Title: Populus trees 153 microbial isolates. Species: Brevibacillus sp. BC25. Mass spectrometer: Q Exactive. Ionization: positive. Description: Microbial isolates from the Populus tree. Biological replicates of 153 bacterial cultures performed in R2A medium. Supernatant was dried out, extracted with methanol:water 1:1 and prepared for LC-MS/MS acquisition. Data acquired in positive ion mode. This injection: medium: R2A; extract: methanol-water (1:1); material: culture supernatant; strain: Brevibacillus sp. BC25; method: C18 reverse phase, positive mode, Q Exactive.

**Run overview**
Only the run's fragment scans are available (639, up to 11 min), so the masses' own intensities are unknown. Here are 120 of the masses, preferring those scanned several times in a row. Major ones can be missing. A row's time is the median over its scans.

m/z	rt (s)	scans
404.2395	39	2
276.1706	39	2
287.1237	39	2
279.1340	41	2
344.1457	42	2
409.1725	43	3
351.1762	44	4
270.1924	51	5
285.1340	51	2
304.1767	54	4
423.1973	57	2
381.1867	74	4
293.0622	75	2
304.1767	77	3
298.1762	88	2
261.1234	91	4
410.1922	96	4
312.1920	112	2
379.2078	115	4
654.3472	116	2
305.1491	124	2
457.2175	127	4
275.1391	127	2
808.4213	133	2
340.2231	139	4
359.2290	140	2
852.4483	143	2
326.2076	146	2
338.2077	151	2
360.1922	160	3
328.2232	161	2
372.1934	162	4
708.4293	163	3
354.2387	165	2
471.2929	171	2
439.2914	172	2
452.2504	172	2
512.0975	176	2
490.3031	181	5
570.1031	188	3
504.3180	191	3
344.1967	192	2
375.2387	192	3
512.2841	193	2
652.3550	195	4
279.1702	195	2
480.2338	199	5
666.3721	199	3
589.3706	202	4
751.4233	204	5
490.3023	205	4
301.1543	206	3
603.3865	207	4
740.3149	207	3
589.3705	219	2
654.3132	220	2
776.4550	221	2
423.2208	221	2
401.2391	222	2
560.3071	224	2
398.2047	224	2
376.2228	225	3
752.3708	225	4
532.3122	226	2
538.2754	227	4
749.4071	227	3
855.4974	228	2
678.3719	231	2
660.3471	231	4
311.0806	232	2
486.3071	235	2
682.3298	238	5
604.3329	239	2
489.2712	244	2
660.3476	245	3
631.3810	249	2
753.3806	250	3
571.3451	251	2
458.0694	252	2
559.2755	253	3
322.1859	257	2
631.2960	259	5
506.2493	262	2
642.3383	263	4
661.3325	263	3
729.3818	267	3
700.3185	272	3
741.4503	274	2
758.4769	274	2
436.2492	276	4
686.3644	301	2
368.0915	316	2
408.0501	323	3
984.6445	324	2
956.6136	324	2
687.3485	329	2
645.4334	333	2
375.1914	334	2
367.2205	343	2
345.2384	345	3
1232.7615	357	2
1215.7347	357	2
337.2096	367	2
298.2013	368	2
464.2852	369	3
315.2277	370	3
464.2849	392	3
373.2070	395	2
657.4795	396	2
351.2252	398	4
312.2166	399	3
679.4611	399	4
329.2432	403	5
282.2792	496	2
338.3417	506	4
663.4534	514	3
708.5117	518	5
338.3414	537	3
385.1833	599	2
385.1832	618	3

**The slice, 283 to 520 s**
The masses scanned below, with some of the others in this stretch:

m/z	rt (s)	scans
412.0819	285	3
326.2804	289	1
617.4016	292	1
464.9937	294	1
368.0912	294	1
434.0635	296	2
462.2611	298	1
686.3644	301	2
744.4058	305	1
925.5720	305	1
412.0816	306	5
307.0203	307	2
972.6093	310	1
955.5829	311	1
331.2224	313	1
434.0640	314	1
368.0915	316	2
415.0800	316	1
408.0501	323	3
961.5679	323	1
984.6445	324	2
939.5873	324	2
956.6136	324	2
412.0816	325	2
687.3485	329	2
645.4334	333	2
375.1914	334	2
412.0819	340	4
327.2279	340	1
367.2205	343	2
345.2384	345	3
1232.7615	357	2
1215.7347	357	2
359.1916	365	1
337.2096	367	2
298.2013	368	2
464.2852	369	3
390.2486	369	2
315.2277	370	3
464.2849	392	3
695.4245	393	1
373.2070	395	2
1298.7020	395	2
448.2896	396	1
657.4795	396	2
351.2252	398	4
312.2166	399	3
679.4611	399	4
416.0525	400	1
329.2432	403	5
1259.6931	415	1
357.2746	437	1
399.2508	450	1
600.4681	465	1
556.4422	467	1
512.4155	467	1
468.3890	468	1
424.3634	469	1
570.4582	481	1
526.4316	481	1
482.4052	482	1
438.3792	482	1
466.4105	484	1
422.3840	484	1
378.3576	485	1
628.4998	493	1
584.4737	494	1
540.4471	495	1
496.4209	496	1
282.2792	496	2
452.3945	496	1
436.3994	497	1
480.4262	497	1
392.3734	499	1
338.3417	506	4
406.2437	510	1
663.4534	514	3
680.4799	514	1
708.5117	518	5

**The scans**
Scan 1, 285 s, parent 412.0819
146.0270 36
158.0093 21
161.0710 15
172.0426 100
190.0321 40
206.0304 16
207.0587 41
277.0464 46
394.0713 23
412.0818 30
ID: Likely formula C17H21N3O3S3 ([M+H]+, ion C17H22N3O3S3+). Class: Carboxylic acids and derivatives.
Candidates for C17H21N3O3S3 [M+H]+, with the chance of each: CN1C(C(=O)O)CSC1C1CSC(C2CSC(c3ccccc3O)=N2)N1 (in silico) (0.05) | CC1(C(=O)O)CSC(C2CSC(C3CSC(c4ccccc4O)=N3)N2)N1 (in silico) (0.05) | none of these (0.90)

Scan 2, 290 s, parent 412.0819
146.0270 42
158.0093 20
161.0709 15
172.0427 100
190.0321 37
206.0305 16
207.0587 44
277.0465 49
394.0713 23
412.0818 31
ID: Likely formula C17H21N3O3S3 ([M+H]+, ion C17H22N3O3S3+). Class: Carboxylic acids and derivatives.
Candidates for C17H21N3O3S3 [M+H]+, with the chance of each: CN1C(C(=O)O)CSC1C1CSC(C2CSC(c3ccccc3O)=N2)N1 (in silico) (0.05) | CC1(C(=O)O)CSC(C2CSC(C3CSC(c4ccccc4O)=N3)N2)N1 (in silico) (0.05) | none of these (0.90)

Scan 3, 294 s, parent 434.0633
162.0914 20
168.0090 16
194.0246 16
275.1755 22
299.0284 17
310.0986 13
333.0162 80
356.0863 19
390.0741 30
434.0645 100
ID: Precursor loses CO2 to 390.0741. Likely formula C17H21N3O3S3 ([M+Na]+, ion C17H21N3NaO3S3+). This ion alone may not settle the call.

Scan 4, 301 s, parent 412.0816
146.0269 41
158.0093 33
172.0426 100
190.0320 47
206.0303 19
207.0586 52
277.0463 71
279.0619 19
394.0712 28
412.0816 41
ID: Likely formula C17H21N3O3S3 ([M+H]+, ion C17H22N3O3S3+). Class: Carboxylic acids and derivatives.
Candidates for C17H21N3O3S3 [M+H]+, with the chance of each: CN1C(C(=O)O)CSC1C1CSC(C2CSC(c3ccccc3O)=N2)N1 (in silico) (0.05) | CC1(C(=O)O)CSC(C2CSC(C3CSC(c4ccccc4O)=N3)N2)N1 (in silico) (0.05) | none of these (0.90)

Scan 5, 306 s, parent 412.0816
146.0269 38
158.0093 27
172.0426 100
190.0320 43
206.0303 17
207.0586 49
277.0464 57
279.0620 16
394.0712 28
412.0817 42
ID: Likely formula C17H21N3O3S3 ([M+H]+, ion C17H22N3O3S3+).
Candidates for C17H21N3O3S3 [M+H]+, with the chance of each: CN1C(C(=O)O)CSC1C1CSC(C2CSC(c3ccccc3O)=N2)N1 (in silico) (0.05) | CC1(C(=O)O)CSC(C2CSC(C3CSC(c4ccccc4O)=N3)N2)N1 (in silico) (0.05) | none of these (0.90)

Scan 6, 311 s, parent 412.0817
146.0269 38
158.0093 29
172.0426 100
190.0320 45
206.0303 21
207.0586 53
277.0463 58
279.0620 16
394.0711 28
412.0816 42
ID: Likely formula C17H21N3O3S3 ([M+H]+, ion C17H22N3O3S3+).
Candidates for C17H21N3O3S3 [M+H]+, with the chance of each: CN1C(C(=O)O)CSC1C1CSC(C2CSC(c3ccccc3O)=N2)N1 (in silico) (0.05) | CC1(C(=O)O)CSC(C2CSC(C3CSC(c4ccccc4O)=N3)N2)N1 (in silico) (0.05) | none of these (0.90)

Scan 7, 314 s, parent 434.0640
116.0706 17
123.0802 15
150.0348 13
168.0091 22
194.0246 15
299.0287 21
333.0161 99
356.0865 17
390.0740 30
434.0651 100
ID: Precursor loses CO2 to 390.0740. Likely formula C17H21N3O3S3 ([M+Na]+, ion C17H21N3NaO3S3+). This ion alone may not settle the call.

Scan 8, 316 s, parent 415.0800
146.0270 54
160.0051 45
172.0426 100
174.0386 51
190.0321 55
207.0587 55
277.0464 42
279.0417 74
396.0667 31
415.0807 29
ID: No confident match or formula.

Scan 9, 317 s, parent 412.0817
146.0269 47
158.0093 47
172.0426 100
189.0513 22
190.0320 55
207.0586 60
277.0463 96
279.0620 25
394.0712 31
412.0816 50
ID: Likely formula C17H21N3O3S3 ([M+H]+, ion C17H22N3O3S3+). Class: Carboxylic acids and derivatives.
Candidates for C17H21N3O3S3 [M+H]+, with the chance of each: CN1C(C(=O)O)CSC1C1CSC(C2CSC(c3ccccc3O)=N2)N1 (in silico) (0.05) | CC1(C(=O)O)CSC(C2CSC(C3CSC(c4ccccc4O)=N3)N2)N1 (in silico) (0.05) | none of these (0.90)

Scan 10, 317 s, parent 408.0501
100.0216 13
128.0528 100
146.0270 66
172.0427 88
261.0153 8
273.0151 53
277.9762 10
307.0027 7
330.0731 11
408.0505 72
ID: Precursor ion composition C16H14N3O8S+; no structure assigned.

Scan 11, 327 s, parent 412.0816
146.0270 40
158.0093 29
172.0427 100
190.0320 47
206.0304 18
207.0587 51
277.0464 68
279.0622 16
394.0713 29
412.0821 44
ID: Likely formula C17H21N3O3S3 ([M+H]+, ion C17H22N3O3S3+). Class: Carboxylic acids and derivatives.
Candidates for C17H21N3O3S3 [M+H]+, with the chance of each: CN1C(C(=O)O)CSC1C1CSC(C2CSC(c3ccccc3O)=N2)N1 (in silico) (0.05) | CC1(C(=O)O)CSC(C2CSC(C3CSC(c4ccccc4O)=N3)N2)N1 (in silico) (0.05) | none of these (0.90)

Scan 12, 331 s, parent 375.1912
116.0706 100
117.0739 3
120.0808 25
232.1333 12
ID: Likely formula C20H26N2O5 ([M+H]+, ion C20H27N2O5+). Class: Carboxylic acids and derivatives.
Candidates for C20H26N2O5 [M+H]+, with the chance of each: CC(C)CC(=O)C(=O)NC(Cc1ccccc1)C(=O)N1CCCC1C(=O)O (in silico) (0.11) | CCC(C)C(=O)C(=O)NC(Cc1ccccc1)C(=O)N1CCCC1C(=O)O (in silico) (0.08) | none of these (0.81)

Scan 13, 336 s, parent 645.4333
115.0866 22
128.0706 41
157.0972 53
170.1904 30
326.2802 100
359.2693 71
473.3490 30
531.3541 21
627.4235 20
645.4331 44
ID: Likely formula C34H56N6O6 ([M+H]+, ion C34H57N6O6+). Class: Carboxylic acids and derivatives.

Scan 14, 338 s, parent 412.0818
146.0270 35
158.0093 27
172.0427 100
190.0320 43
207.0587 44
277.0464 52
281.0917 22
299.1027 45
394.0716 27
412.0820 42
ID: Likely formula C17H21N3O3S3 ([M+H]+, ion C17H22N3O3S3+). Class: Carboxylic acids and derivatives.
Candidates for C17H21N3O3S3 [M+H]+, with the chance of each: CN1C(C(=O)O)CSC1C1CSC(C2CSC(c3ccccc3O)=N2)N1 (in silico) (0.05) | CC1(C(=O)O)CSC(C2CSC(C3CSC(c4ccccc4O)=N3)N2)N1 (in silico) (0.05) | none of these (0.90)

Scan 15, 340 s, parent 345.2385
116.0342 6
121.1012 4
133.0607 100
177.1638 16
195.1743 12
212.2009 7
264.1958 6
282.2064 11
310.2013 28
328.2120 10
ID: Likely formula C17H32N2O5 ([M+H]+, ion C17H33N2O5+). Class: Carboxylic acids and derivatives.

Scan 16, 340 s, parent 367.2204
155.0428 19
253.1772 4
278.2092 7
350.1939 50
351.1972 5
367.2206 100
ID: Appears at about the same time as scan 15, and together they fit one molecule, C17H32N2O5, as [M+H]+ there and [M+Na]+ here. So this ion is probably C17H32N2NaO5+.

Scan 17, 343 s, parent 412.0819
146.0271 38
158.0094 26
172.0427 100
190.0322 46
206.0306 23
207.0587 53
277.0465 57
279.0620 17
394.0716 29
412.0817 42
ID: Likely formula C17H21N3O3S3 ([M+H]+, ion C17H22N3O3S3+). Class: Carboxylic acids and derivatives.
Candidates for C17H21N3O3S3 [M+H]+, with the chance of each: CN1C(C(=O)O)CSC1C1CSC(C2CSC(c3ccccc3O)=N2)N1 (in silico) (0.05) | CC1(C(=O)O)CSC(C2CSC(C3CSC(c4ccccc4O)=N3)N2)N1 (in silico) (0.05) | none of these (0.90)

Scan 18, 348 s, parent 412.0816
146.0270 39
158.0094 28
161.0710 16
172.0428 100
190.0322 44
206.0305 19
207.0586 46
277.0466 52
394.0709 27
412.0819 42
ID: Likely formula C17H21N3O3S3 ([M+H]+, ion C17H22N3O3S3+). Class: Carboxylic acids and derivatives.
Candidates for C17H21N3O3S3 [M+H]+, with the chance of each: CN1C(C(=O)O)CSC1C1CSC(C2CSC(c3ccccc3O)=N2)N1 (in silico) (0.05) | CC1(C(=O)O)CSC(C2CSC(C3CSC(c4ccccc4O)=N3)N2)N1 (in silico) (0.05) | none of these (0.90)

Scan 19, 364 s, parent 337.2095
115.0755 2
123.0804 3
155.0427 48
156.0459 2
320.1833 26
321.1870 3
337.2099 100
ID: Precursor loses NH3 to 320.1833. [M+Na]+ of C16H30N2O4; probably Asn-C12:0, CCCCCCCCCCCC(=O)NC(CC(N)=O)C(=O)O or a near isomer. Class: Carboxylic acids and derivatives.
Candidates for C16H30N2O4 [M+Na]+, with the chance of each: Asn-C12:0, CCCCCCCCCCCC(=O)NC(CC(N)=O)C(=O)O (0.16) | none of these (0.84)

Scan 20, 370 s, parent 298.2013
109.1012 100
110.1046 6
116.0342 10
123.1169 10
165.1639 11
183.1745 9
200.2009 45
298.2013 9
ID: Composition C16H28NO4+; not identified further.

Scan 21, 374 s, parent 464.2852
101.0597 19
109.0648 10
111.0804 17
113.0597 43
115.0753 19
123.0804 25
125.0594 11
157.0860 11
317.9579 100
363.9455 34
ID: Likely formula C22H38O9 ([M+NH4]+, ion C22H42NO9+). This scan alone may not settle the call.

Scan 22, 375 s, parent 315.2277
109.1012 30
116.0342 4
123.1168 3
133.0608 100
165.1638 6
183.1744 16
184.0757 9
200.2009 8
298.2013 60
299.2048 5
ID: Comes out with scan 19, and together they fit one molecule, C16H30N2O4, as [M+Na]+ there and [M+H]+ here. Tentative: Asn-C12:0 (C16H30N2O4, [M+H]+), CCCCCCCCCCCC(=O)NC(CC(N)=O)C(=O)O, or a close isomer. Chain isomers are possible.

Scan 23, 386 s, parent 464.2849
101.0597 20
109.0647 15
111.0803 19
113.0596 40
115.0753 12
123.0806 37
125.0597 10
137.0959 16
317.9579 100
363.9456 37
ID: Likely formula C22H38O9 ([M+NH4]+, ion C22H42NO9+). This scan alone may not settle the call.

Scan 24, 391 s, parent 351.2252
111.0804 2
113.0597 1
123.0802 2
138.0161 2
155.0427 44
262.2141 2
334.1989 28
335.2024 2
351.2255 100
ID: Likely formula C17H32N2O4 ([M+Na]+, ion C17H32N2NaO4+). Class: Carboxylic acids and derivatives.

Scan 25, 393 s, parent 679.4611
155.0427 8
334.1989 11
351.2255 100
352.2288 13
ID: Comes out with scan 24, and together they fit one molecule, C17H32N2O4, as [M+Na]+ there and [2M+Na]+ here. The ion is then C34H64N4NaO8+.

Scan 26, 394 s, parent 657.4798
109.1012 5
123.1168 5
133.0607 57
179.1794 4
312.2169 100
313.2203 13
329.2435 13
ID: Likely formula C17H32N2O4 ([2M+H]+, ion C34H65N4O8+). Class: Carboxylic acids and derivatives. This ion alone may not settle the call.

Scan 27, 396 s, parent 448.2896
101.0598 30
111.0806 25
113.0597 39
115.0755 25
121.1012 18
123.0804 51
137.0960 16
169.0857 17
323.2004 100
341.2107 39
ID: Likely formula C22H38O8 ([M+NH4]+, ion C22H42NO8+).

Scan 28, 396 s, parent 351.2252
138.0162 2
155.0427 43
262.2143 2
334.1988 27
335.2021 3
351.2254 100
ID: Likely formula C17H32N2O4 ([M+Na]+, ion C17H32N2NaO4+). Class: Carboxylic acids and derivatives.

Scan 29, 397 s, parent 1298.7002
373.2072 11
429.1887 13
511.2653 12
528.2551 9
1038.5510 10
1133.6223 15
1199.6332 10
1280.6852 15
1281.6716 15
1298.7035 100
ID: Precursor loses NH3 to 1281.6716. Ion formula probably C67H92N15O12+. Class: Carboxylic acids and derivatives. This scan alone may not settle the call.

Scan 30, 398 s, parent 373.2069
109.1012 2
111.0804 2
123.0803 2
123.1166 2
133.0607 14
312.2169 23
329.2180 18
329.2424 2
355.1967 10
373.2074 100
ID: Comes out with scan 24, and the two masses fit one molecule, C17H32N2O4, as [M+Na]+ there and [M+2Na-H]+ here. Without that clue: Precursor loses H2O to 355.1967, CO2 to 329.2180. Small ions: 123.1166 C9H15+, 123.0803 C8H11O+, 111.0804 C7H11O+, 109.1012 C8H13+. Ranked ion formulas (unconfirmed): C16H29N4O6+, score 0.52. The first would be C16H28N4O6 as [M+H]+.

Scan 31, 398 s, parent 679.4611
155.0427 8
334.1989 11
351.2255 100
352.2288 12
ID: Appears at about the same time as scan 24, and the two masses fit one molecule, C17H32N2O4, as [M+Na]+ there and [2M+Na]+ here. The ion is then C34H64N4NaO8+.

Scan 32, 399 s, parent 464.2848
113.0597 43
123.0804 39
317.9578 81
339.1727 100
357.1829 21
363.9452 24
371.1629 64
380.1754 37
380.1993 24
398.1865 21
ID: Composition C22H42NO9+; not identified further. This scan alone may not settle the call. Much of the strong signal is not assigned to this ion.

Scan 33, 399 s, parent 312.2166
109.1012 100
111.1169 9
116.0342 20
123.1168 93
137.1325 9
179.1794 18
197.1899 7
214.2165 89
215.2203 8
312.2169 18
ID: Appears at about the same time as scan 26, and together they fit one molecule, C17H32N2O4, as [2M+H]+ there and [M+H-NH3]+ here. The ion is then C17H30NO4+.

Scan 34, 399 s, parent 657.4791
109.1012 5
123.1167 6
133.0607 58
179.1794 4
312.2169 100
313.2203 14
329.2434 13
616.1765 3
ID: Likely formula C17H32N2O4 ([2M+H]+, ion C34H65N4O8+). This ion alone may not settle the call.

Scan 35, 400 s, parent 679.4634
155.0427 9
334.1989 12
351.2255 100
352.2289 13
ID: Elutes with scan 24, and together they fit one molecule, C17H32N2O4, as [M+Na]+ there and [2M+Na]+ here. So this ion is probably C34H64N4NaO8+.

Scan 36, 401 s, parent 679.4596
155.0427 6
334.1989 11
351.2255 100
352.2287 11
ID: Comes out with scan 24, and together they fit one molecule, C17H32N2O4, as [M+Na]+ there and [2M+Na]+ here. So this ion is probably C34H64N4NaO8+.

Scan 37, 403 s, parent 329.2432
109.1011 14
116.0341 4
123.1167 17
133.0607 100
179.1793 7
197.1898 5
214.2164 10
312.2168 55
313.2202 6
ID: This mass peaks at the same time as that of scan 24, and together they fit one molecule, C17H32N2O4, as [M+Na]+ there and [M+H]+ here. The ion is then C17H33N2O4+.

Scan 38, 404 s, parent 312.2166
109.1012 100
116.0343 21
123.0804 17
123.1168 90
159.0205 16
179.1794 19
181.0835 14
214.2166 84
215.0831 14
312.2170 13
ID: Comes out with scan 26, and the two masses fit one molecule, C17H32N2O4, as [2M+H]+ there and [M+H-NH3]+ here. The ion is then C17H30NO4+.

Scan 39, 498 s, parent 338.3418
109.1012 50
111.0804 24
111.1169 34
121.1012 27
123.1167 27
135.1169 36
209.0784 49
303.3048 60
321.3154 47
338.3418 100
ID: Precursor loses NH3 to 321.3154, H2O + NH3 to 303.3048. A weak lead: FA 22:1 amide, C22H43NO, [M+H]+.

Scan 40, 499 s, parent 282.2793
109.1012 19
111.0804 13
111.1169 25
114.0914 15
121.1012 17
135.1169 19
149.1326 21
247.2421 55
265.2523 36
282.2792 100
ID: Precursor loses NH3 to 265.2523, H2O + NH3 to 247.2421. A weak lead: FA 18:1 amide, C18H35NO, [M+H]+.

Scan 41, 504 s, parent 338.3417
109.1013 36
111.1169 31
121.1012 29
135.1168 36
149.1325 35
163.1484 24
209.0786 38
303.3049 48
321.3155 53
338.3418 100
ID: Precursor loses NH3 to 321.3155, H2O + NH3 to 303.3049. A weak lead: FA 22:1 amide, C22H43NO, [M+H]+.

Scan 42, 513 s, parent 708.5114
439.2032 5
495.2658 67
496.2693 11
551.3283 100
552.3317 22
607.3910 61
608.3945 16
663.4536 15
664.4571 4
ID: Precursor loses C2H7N to 663.4536. Ranked ion formulas (unconfirmed): C44H71NO4P+, score 0.16.

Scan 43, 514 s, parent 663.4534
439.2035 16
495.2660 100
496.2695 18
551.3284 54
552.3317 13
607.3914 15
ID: Precursor loses C4H8 to 607.3914. [M+H]+ of C42H63O4P, probably Tris(2,4-di-tert-butylphenyl)phosphate, CC(C)(C)c1ccc(OP(=O)(Oc2ccc(C(C)(C)C)cc2C(C)(C)C)Oc2ccc(C(C)(C)C)cc2C(C)(C)C)c(C(C)(C)C)c1. Class: Organic phosphoric acids and derivatives.
Candidates for C42H63O4P [M+H]+, with the chance of each: Tris(2,4-di-tert-butylphenyl)phosphate, CC(C)(C)c1ccc(OP(=O)(Oc2ccc(C(C)(C)C)cc2C(C)(C)C)Oc2ccc(C(C)(C)C)cc2C(C)(C)C)c(C(C)(C)C)c1 (0.84) | none of these (0.16)

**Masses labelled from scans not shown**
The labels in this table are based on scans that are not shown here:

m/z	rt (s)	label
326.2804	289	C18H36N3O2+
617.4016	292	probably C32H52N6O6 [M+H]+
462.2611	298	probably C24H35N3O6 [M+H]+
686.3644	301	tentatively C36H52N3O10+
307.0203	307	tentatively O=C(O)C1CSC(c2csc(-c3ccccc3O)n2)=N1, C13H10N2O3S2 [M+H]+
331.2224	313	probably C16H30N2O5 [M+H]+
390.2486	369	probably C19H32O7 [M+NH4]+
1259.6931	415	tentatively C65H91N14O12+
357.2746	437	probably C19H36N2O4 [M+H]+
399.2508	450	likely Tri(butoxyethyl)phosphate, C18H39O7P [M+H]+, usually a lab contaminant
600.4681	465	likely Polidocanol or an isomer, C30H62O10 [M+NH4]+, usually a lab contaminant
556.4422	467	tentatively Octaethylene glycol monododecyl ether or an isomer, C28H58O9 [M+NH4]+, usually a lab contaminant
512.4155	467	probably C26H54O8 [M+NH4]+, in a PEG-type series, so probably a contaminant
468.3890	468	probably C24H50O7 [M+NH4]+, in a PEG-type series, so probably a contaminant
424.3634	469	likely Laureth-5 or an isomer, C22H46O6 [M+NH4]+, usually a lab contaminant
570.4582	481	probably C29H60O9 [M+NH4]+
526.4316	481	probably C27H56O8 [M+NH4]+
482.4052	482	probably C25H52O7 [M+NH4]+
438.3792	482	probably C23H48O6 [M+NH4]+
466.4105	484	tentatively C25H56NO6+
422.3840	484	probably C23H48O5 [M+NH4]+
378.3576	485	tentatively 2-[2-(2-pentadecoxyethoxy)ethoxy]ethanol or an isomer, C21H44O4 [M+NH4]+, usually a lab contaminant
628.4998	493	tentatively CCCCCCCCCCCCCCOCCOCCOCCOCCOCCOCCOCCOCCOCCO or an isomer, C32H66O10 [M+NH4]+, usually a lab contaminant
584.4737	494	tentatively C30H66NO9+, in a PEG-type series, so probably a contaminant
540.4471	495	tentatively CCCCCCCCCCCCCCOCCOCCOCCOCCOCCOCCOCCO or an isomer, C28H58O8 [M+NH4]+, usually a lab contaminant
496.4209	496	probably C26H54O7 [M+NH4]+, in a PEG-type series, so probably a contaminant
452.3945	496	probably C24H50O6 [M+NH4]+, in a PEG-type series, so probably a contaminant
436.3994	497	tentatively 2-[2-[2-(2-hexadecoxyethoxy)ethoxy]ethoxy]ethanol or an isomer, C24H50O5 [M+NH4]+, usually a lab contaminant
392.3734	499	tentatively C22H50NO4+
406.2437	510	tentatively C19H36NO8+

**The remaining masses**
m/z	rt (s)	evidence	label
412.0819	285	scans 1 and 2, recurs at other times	probably C17H21N3O3S3 [M+H]+ (perhaps background, or a peak's tail)
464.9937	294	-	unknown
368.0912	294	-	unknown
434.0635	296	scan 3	probably C17H21N3O3S3 [M+Na]+
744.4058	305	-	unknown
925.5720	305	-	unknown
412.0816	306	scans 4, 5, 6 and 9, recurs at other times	probably C17H21N3O3S3 [M+H]+ (perhaps background, or a peak's tail)
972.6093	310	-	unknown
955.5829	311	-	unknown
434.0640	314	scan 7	probably C17H21N3O3S3 [M+Na]+
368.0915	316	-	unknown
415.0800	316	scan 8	unknown
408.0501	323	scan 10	C16H14N3O8S+
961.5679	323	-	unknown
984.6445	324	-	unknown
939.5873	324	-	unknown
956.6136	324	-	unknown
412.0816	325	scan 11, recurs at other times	probably C17H21N3O3S3 [M+H]+ (perhaps background, or a peak's tail)
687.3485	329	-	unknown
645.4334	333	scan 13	probably C34H56N6O6 [M+H]+
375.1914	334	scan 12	probably C20H26N2O5 [M+H]+
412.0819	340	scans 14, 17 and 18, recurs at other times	probably C17H21N3O3S3 [M+H]+ (perhaps background, or a peak's tail)
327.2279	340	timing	probably [M+H-H2O]+ of the molecule that gives 345.2384 (C17H32N2O5)
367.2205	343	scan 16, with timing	probably [M+Na]+ of the molecule that gives 345.2384 (C17H32N2O5)
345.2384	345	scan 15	probably C17H32N2O5 [M+H]+
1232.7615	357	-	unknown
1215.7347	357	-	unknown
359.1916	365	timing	probably [M+2Na-H]+ of the molecule that gives 337.2096 (likely Asn-C12:0 or an isomer)
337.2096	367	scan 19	likely Asn-C12:0 or an isomer, C16H30N2O4 [M+Na]+
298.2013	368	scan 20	C16H28NO4+
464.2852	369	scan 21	probably C22H38O9 [M+NH4]+
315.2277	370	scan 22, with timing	probably [M+H]+ of the molecule that gives 337.2096 (likely Asn-C12:0 or an isomer)
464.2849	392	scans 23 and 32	probably C22H38O9 [M+NH4]+
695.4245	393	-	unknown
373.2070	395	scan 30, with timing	probably [M+2Na-H]+ of the molecule that gives 657.4795 (C17H32N2O4)
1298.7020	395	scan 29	tentatively C67H92N15O12+
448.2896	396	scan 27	probably C22H38O8 [M+NH4]+
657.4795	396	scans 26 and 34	probably C17H32N2O4 [2M+H]+
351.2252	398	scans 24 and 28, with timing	probably [M+Na]+ of the molecule that gives 329.2432 (C17H32N2O4)
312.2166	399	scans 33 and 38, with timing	probably [M+H-NH3]+ of the molecule that gives 329.2432 (C17H32N2O4)
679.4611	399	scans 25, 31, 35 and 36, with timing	probably [2M+Na]+ of the molecule that gives 329.2432 (C17H32N2O4)
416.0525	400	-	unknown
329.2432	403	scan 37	probably C17H32N2O4 [M+H]+
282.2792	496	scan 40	tentatively FA 18:1 amide, C18H35NO [M+H]+, usually a lab contaminant
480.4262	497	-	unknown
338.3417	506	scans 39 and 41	tentatively FA 22:1 amide, C22H43NO [M+H]+, usually a lab contaminant
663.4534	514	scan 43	likely Tris(2,4-di-tert-butylphenyl)phosphate, C42H63O4P [M+H]+, usually a lab contaminant
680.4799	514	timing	probably [M+NH4]+ of the molecule that gives 663.4534 (likely Tris(2,4-di-tert-butylphenyl)phosphate), usually a lab contaminant
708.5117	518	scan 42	unknown

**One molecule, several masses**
- At 345 s, 3 masses probably come from one molecule, C17H32N2O5: 345.2384 [M+H]+, 367.2205 [M+Na]+ and 327.2279 [M+H-H2O]+.
- At 367 s, 3 masses probably come from one molecule, likely Asn-C12:0 or an isomer (C16H30N2O4): 337.2096 [M+Na]+, 315.2277 [M+H]+ and 359.1916 [M+2Na-H]+.
- At 396 s, 2 masses probably come from one molecule, C17H32N2O4: 657.4795 [2M+H]+ and 373.2070 [M+2Na-H]+.
- At 403 s, 4 masses probably come from one molecule, C17H32N2O4: 329.2432 [M+H]+, 351.2252 [M+Na]+, 679.4611 [2M+Na]+ and 312.2166 [M+H-NH3]+.
- At 514 s, 2 masses probably come from one molecule, likely Tris(2,4-di-tert-butylphenyl)phosphate (C42H63O4P), usually a lab contaminant: 663.4534 [M+H]+ and 680.4799 [M+NH4]+.